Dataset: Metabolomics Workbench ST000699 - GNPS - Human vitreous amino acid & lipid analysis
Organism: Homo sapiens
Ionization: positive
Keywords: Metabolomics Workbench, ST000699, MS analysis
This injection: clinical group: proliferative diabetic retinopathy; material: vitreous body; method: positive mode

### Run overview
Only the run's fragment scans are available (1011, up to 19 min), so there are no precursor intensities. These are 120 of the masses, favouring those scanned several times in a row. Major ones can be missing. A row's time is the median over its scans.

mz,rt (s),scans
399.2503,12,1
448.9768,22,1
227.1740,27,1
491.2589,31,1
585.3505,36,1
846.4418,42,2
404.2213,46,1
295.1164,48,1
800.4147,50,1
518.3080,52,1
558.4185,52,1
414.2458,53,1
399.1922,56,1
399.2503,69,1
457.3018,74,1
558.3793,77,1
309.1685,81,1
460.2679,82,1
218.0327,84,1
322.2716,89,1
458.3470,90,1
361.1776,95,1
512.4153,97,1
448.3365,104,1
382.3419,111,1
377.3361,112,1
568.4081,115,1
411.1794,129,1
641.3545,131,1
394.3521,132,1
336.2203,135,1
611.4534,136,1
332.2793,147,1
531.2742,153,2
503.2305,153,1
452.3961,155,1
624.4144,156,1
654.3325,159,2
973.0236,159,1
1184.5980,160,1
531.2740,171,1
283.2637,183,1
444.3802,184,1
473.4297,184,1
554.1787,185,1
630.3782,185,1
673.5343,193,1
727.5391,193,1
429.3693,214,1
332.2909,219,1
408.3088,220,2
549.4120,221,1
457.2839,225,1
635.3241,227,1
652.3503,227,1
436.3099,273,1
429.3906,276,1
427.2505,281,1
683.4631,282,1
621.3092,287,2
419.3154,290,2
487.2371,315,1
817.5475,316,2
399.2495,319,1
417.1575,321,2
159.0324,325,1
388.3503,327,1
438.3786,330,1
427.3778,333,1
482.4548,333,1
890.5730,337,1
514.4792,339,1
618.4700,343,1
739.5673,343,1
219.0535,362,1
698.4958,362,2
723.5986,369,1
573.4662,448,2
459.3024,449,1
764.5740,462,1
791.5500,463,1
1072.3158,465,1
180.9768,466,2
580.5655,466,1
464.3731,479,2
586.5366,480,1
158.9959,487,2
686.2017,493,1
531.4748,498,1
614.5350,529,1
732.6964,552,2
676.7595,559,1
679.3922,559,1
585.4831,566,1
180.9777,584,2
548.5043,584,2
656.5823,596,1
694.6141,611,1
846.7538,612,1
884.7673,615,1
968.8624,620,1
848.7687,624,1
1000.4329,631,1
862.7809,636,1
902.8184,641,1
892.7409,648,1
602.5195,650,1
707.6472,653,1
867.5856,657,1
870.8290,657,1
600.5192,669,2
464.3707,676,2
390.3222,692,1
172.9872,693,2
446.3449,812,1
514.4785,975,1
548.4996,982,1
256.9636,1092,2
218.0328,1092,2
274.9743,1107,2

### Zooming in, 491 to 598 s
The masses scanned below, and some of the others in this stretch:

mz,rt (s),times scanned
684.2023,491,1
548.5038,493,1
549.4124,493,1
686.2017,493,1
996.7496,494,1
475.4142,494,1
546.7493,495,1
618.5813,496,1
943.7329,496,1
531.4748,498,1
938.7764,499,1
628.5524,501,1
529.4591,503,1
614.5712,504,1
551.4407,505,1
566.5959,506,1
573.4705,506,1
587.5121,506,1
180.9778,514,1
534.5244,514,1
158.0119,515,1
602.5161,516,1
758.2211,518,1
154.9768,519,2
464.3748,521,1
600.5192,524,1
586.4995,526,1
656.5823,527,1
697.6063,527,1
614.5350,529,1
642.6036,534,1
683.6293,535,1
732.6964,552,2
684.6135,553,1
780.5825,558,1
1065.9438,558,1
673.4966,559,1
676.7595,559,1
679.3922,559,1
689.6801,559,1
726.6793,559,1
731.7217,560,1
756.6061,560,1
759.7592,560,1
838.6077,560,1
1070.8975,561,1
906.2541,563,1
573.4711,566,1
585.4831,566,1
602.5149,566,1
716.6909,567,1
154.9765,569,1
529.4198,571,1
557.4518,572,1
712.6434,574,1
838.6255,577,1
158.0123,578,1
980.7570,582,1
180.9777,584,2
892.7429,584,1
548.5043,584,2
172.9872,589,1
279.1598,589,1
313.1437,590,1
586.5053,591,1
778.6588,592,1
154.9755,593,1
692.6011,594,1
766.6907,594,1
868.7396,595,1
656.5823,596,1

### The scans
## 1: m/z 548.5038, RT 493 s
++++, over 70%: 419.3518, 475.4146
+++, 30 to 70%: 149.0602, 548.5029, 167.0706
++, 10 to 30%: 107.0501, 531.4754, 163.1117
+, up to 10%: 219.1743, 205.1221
Composition C35H66NO3+; not identified further. (p = 1.00). Class: Fatty Acyls.
Fragment ions: 107.0501 = C7H7O+; 149.0602 = C9H9O2+; 163.1117 = C11H15O+; 167.0706 = C9H11O3+; 205.1221 = C13H17O2+; 219.1743 = C15H23O+; 419.3518 = C27H47O3+; 475.4146 = C31H55O3+; 548.5029 = precursor

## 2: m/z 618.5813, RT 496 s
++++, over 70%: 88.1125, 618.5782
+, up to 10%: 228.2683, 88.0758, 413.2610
Formula candidates: C40H76NO3+ 0.84. If right, neutral C40H75NO3, [M+H]+. If C40H76NO3+: assigned product ions: 228.2683 C15H34N+, 88.1125 C5H14N+, 88.0758 C4H10NO+.

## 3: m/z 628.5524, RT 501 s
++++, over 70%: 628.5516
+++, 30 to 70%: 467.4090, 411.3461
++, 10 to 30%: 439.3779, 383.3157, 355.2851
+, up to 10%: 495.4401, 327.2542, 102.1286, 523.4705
Lipid: TG 34:0 (C37H70O6, [M+NH4]+). Only the total of carbons and double bonds is known.
Fragment ions: 102.1286 = C6H16N+; 327.2542 = C19H35O4+; 355.2851 = C21H39O4+; 383.3157 = C23H43O4+; 411.3461 = C25H47O4+; 439.3779 = C27H51O4+; 467.4090 = C29H55O4+; 495.4401 = C31H59O4+; 628.5516 = precursor

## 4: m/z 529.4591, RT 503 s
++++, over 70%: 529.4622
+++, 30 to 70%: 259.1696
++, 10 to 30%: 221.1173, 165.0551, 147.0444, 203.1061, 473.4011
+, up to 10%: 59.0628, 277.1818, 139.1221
Tentatively CCCCCCCCCCCCCCCCCCOC(=O)C=Cc1cc(C(C)(C)C)c(O)c(C(C)(C)C)c1 or a related isomer (C35H60O3, [M+H]+). (p = 0.67).
Fragment ions: 147.0444 = C9H7O2+; 165.0551 = C9H9O3+; 203.1061 = C13H15O2+; 221.1173 = C13H17O3+; 259.1696 = C17H23O2+; 277.1818 = C17H25O3+; 473.4011 = C31H53O3+; 529.4622 = precursor

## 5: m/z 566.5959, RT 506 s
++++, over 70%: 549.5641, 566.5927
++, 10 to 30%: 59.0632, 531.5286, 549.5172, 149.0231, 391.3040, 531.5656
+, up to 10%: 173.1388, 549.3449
Reads as inorganic or metal-containing ion. (p = 0.80)

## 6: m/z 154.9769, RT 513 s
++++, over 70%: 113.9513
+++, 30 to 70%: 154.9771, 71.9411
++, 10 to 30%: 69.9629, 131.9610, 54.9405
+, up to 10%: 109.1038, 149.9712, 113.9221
Reads as inorganic or metal-containing ion. (p = 0.80)

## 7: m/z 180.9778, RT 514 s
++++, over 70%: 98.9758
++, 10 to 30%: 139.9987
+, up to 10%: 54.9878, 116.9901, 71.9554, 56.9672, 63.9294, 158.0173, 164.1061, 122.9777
Reads as inorganic or metal-containing ion. (p = 0.80)

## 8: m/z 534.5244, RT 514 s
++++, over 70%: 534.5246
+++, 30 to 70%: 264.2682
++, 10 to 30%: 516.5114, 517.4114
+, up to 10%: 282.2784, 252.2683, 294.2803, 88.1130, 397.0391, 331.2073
The fragments point to ceramide: Cer 18:1;O2/17:0, C35H69NO3, [M+H-H2O]+.
Fragment ions: 88.1130 = C5H14N+; 252.2683 = C17H34N+; 264.2682 = C18H34N+; 282.2784 = C18H36NO+; 294.2803 = C19H36NO+; 534.5246 = precursor

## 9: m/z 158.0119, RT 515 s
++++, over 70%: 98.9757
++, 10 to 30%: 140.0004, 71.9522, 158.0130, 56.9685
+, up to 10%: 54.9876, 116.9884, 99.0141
Reads as inorganic or metal-containing ion. (p = 0.80)

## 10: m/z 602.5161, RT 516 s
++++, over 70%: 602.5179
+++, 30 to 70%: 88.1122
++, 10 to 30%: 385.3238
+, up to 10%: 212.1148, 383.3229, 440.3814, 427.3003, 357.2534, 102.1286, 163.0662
Ion formula probably C35H70NO6+. What was isolated is the M+2 isotope of that ion. (p = 0.54)

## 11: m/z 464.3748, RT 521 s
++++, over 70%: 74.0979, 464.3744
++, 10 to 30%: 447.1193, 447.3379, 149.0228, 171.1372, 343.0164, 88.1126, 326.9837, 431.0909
Ion formula probably C28H50NO4+. A better scan would help confirm this.

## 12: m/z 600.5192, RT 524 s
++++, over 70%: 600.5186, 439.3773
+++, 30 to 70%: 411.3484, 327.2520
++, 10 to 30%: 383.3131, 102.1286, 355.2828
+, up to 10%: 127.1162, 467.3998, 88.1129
The ion is best explained as C35H70NO6+.
Fragment ions: 411.3484 = C25H47O4+; 439.3773 = C27H51O4+; 600.5186 = precursor

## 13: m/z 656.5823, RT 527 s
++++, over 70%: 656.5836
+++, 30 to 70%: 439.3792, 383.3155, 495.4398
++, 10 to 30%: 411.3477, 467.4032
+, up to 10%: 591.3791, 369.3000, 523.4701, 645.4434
Level 3: TG 36:0 | C39H74O6 | [M+NH4]+.
Fragment ions: 369.3000 = C22H41O4+; 383.3155 = C23H43O4+; 411.3477 = C25H47O4+; 439.3792 = C27H51O4+; 495.4398 = C31H59O4+; 656.5836 = precursor

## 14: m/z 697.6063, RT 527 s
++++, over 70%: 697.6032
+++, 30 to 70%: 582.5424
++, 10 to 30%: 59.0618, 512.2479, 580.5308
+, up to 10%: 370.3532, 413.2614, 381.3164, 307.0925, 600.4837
Reads as inorganic or metal-containing ion. (p = 0.80)

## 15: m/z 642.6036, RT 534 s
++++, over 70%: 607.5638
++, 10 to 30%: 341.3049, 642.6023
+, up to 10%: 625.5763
Composition C39H80NO5+; not identified further. A better scan would help confirm this.

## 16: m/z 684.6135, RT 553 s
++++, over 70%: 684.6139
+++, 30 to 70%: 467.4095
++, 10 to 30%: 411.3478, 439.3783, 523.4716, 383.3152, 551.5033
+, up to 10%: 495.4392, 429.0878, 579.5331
Lipid: TG 38:0 (C41H78O6, [M+NH4]+).
Fragment ions: 383.3152 = C23H43O4+; 411.3478 = C25H47O4+; 439.3783 = C27H51O4+; 467.4095 = C29H55O4+; 523.4716 = C33H63O4+; 551.5033 = C35H67O4+; 579.5331 = C37H71O4+; 684.6139 = precursor

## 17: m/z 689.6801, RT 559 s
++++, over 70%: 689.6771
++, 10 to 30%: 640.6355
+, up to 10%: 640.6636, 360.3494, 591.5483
Reads as inorganic or metal-containing ion. (p = 0.65)

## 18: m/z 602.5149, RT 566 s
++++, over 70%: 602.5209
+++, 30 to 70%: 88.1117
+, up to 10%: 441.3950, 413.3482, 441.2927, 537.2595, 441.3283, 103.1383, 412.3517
Low-mass fragments fit 88.1117 C5H14N+. Formula candidates: C38H68NO4+ 0.62.

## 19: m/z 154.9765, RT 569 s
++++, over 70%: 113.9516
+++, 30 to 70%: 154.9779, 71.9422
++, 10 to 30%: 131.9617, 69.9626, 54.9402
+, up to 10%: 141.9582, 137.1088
Reads as inorganic or metal-containing ion. (p = 0.80)

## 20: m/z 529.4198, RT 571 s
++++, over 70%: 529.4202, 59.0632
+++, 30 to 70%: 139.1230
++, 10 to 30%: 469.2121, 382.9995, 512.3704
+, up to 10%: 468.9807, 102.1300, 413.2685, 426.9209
Low-mass fragments fit 139.1230 C8H15N2+.

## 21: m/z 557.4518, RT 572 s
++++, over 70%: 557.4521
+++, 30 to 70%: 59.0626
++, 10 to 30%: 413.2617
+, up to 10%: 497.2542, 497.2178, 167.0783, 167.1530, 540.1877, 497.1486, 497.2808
Ion formula probably C31H61N2O6+. Another ion of the same compound would help confirm this.

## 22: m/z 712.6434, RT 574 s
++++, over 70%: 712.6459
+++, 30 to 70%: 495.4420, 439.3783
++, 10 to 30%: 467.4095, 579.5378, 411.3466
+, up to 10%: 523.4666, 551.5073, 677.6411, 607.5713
Lipid: TG 40:0 (C43H82O6, [M+NH4]+).
Fragment ions: 411.3466 = C25H47O4+; 439.3783 = C27H51O4+; 467.4095 = C29H55O4+; 495.4420 = C31H59O4+; 551.5073 = C35H67O4+; 579.5378 = C37H71O4+; 712.6459 = precursor

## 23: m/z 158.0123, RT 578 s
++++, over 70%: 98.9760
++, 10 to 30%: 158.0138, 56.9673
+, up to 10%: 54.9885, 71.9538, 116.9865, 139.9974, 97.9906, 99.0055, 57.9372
Reads as inorganic or metal-containing ion. (p = 0.80)

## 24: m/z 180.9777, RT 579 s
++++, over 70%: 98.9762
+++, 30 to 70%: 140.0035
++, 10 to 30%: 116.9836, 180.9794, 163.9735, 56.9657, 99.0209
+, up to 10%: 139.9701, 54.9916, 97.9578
Reads as inorganic or metal-containing ion. (p = 0.80)

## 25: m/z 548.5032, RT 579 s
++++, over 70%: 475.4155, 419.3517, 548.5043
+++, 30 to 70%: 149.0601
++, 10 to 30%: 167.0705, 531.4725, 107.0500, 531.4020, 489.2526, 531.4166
[M+NH4]+ of C35H62O3; probably Irganox 1076, CCCCCCCCCCCCCCCCCCOC(=O)CCc1cc(C(C)(C)C)c(O)c(C(C)(C)C)c1 or a near isomer. (p = 0.76). Class: Fatty Acyls. A better scan would help confirm this.
Fragment ions: 107.0500 = C7H7O+; 149.0601 = C9H9O2+; 167.0705 = C9H11O3+; 419.3517 = C27H47O3+; 475.4155 = C31H55O3+; 548.5043 = precursor

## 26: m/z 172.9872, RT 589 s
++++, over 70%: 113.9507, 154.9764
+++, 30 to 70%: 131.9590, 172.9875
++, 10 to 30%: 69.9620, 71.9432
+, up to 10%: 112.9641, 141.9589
Reads as inorganic or metal-containing ion. (p = 0.80)

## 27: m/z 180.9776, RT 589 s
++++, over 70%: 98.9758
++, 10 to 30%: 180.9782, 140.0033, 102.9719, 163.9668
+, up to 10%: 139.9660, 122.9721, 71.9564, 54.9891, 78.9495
Reads as inorganic or metal-containing ion. (p = 0.80)

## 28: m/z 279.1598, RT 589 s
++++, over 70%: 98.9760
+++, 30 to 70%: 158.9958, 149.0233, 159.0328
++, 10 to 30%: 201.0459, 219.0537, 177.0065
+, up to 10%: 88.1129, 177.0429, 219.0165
Likely calcium adduct ion: CaC10H27N2O4+. (p = 0.73)

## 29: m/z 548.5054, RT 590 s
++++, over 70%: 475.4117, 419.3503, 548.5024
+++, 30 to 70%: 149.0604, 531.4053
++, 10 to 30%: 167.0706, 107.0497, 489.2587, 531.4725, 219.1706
Composition C35H66NO3+; not identified further. A better scan would help confirm this.

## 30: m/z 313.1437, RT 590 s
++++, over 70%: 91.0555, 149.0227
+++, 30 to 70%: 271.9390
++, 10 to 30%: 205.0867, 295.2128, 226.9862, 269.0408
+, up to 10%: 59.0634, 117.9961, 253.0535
Ion formula probably C19H21O4+. The call may need more than this one scan.

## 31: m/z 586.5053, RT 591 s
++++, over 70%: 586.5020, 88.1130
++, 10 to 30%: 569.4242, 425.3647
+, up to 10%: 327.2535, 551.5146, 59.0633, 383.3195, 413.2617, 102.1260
Composition C34H68NO6+; not identified further. (p = 0.91). Class: Glycerolipids. A better scan would help confirm this.
Fragment ions: 327.2535 = C19H35O4+; 425.3647 = C26H49O4+; 586.5020 = precursor

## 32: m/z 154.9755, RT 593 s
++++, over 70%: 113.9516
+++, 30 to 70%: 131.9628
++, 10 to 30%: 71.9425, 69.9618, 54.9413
Reads as inorganic or metal-containing ion. (p = 0.80)

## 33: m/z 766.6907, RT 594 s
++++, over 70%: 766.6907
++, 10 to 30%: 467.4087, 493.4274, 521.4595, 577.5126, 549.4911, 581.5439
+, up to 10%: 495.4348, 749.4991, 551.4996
Lipid: TG 44:1 (C47H88O6, [M+NH4]+). Sum composition; the individual chains are not resolved.
Fragment ions: 467.4087 = C29H55O4+; 493.4274 = C31H57O4+; 521.4595 = C33H61O4+; 549.4911 = C35H65O4+; 766.6907 = precursor

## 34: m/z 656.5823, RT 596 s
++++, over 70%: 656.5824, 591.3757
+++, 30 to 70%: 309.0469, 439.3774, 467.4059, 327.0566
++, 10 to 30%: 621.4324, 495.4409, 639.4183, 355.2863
triacylglycerol; TG 36:0; C39H74O6; [M+NH4]+.
Fragment ions: 355.2863 = C21H39O4+; 439.3774 = C27H51O4+; 495.4409 = C31H59O4+; 656.5824 = precursor

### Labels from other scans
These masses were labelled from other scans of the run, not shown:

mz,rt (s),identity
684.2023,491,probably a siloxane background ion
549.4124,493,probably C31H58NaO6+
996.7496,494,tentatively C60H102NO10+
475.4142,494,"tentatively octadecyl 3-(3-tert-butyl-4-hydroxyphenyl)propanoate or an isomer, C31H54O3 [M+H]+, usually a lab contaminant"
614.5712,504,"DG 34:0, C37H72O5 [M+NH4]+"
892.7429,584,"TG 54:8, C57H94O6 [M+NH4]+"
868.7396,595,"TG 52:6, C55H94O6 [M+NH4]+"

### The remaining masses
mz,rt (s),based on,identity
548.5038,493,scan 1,C35H66NO3+
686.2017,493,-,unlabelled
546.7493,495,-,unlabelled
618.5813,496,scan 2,unlabelled
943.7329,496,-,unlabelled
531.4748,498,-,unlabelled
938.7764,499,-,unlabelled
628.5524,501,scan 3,"TG 34:0, C37H70O6 [M+NH4]+"
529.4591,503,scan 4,"tentatively CCCCCCCCCCCCCCCCCCOC(=O)C=Cc1cc(C(C)(C)C)c(O)c(C(C)(C)C)c1 or an isomer, C35H60O3 [M+H]+, usually a lab contaminant"
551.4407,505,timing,"probably [M+Na]+ of the molecule that gives 529.4591 (C35H60O3), usually a lab contaminant"
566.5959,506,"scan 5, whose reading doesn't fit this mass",unlabelled
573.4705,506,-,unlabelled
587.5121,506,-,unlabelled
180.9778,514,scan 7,probably an inorganic or metal-containing ion
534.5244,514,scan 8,"Cer 18:1;O2/17:0, C35H69NO3 [M+H-H2O]+"
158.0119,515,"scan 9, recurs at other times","probably an inorganic or metal-containing ion (perhaps background, or a peak's tail)"
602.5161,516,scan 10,perhaps an isotope peak of C35H70NO6+
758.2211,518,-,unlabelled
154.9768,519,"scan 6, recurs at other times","probably an inorganic or metal-containing ion (perhaps background, or a peak's tail)"
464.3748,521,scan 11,tentatively C28H50NO4+
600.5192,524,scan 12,C35H70NO6+
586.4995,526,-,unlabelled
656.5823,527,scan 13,"TG 36:0, C39H74O6 [M+NH4]+"
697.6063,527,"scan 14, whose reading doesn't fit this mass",unlabelled
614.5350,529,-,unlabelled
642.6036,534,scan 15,probably C39H80NO5+
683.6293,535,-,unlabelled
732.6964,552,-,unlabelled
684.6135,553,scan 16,"TG 38:0, C41H78O6 [M+NH4]+"
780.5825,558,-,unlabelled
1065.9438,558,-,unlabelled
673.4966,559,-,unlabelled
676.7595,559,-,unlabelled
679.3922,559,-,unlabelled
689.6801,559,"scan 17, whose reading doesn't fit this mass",unlabelled
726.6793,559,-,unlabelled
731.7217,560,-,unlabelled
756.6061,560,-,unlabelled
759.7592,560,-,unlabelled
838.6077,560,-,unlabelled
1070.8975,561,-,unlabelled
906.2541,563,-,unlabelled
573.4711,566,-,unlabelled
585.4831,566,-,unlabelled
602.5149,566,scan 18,unlabelled
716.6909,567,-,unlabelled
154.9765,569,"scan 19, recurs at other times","probably an inorganic or metal-containing ion (perhaps background, or a peak's tail)"
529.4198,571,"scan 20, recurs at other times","unlabelled (perhaps background, or a peak's tail)"
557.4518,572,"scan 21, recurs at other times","tentatively C31H61N2O6+ (perhaps background, or a peak's tail)"
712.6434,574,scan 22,"TG 40:0, C43H82O6 [M+NH4]+"
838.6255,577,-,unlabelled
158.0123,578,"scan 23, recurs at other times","probably an inorganic or metal-containing ion (perhaps background, or a peak's tail)"
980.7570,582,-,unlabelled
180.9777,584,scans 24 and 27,probably an inorganic or metal-containing ion
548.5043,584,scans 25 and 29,"likely Irganox 1076 or an isomer, C35H62O3 [M+NH4]+, usually a lab contaminant"
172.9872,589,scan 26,probably an inorganic or metal-containing ion
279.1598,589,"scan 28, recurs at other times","probably a calcium adduct ion (perhaps background, or a peak's tail)"
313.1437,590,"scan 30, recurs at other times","tentatively C19H21O4+ (perhaps background, or a peak's tail)"
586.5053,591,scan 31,probably C34H68NO6+
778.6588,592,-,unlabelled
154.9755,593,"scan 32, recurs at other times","probably an inorganic or metal-containing ion (perhaps background, or a peak's tail)"
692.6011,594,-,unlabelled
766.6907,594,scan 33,"TG 44:1, C47H88O6 [M+NH4]+"
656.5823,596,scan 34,"TG 36:0, C39H74O6 [M+NH4]+"

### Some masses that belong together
- At 503 s, 2 masses probably come from one molecule, tentatively CCCCCCCCCCCCCCCCCCOC(=O)C=Cc1cc(C(C)(C)C)c(O)c(C(C)(C)C)c1 or an isomer (C35H60O3), usually a lab contaminant: 529.4591 [M+H]+ and 551.4407 [M+Na]+.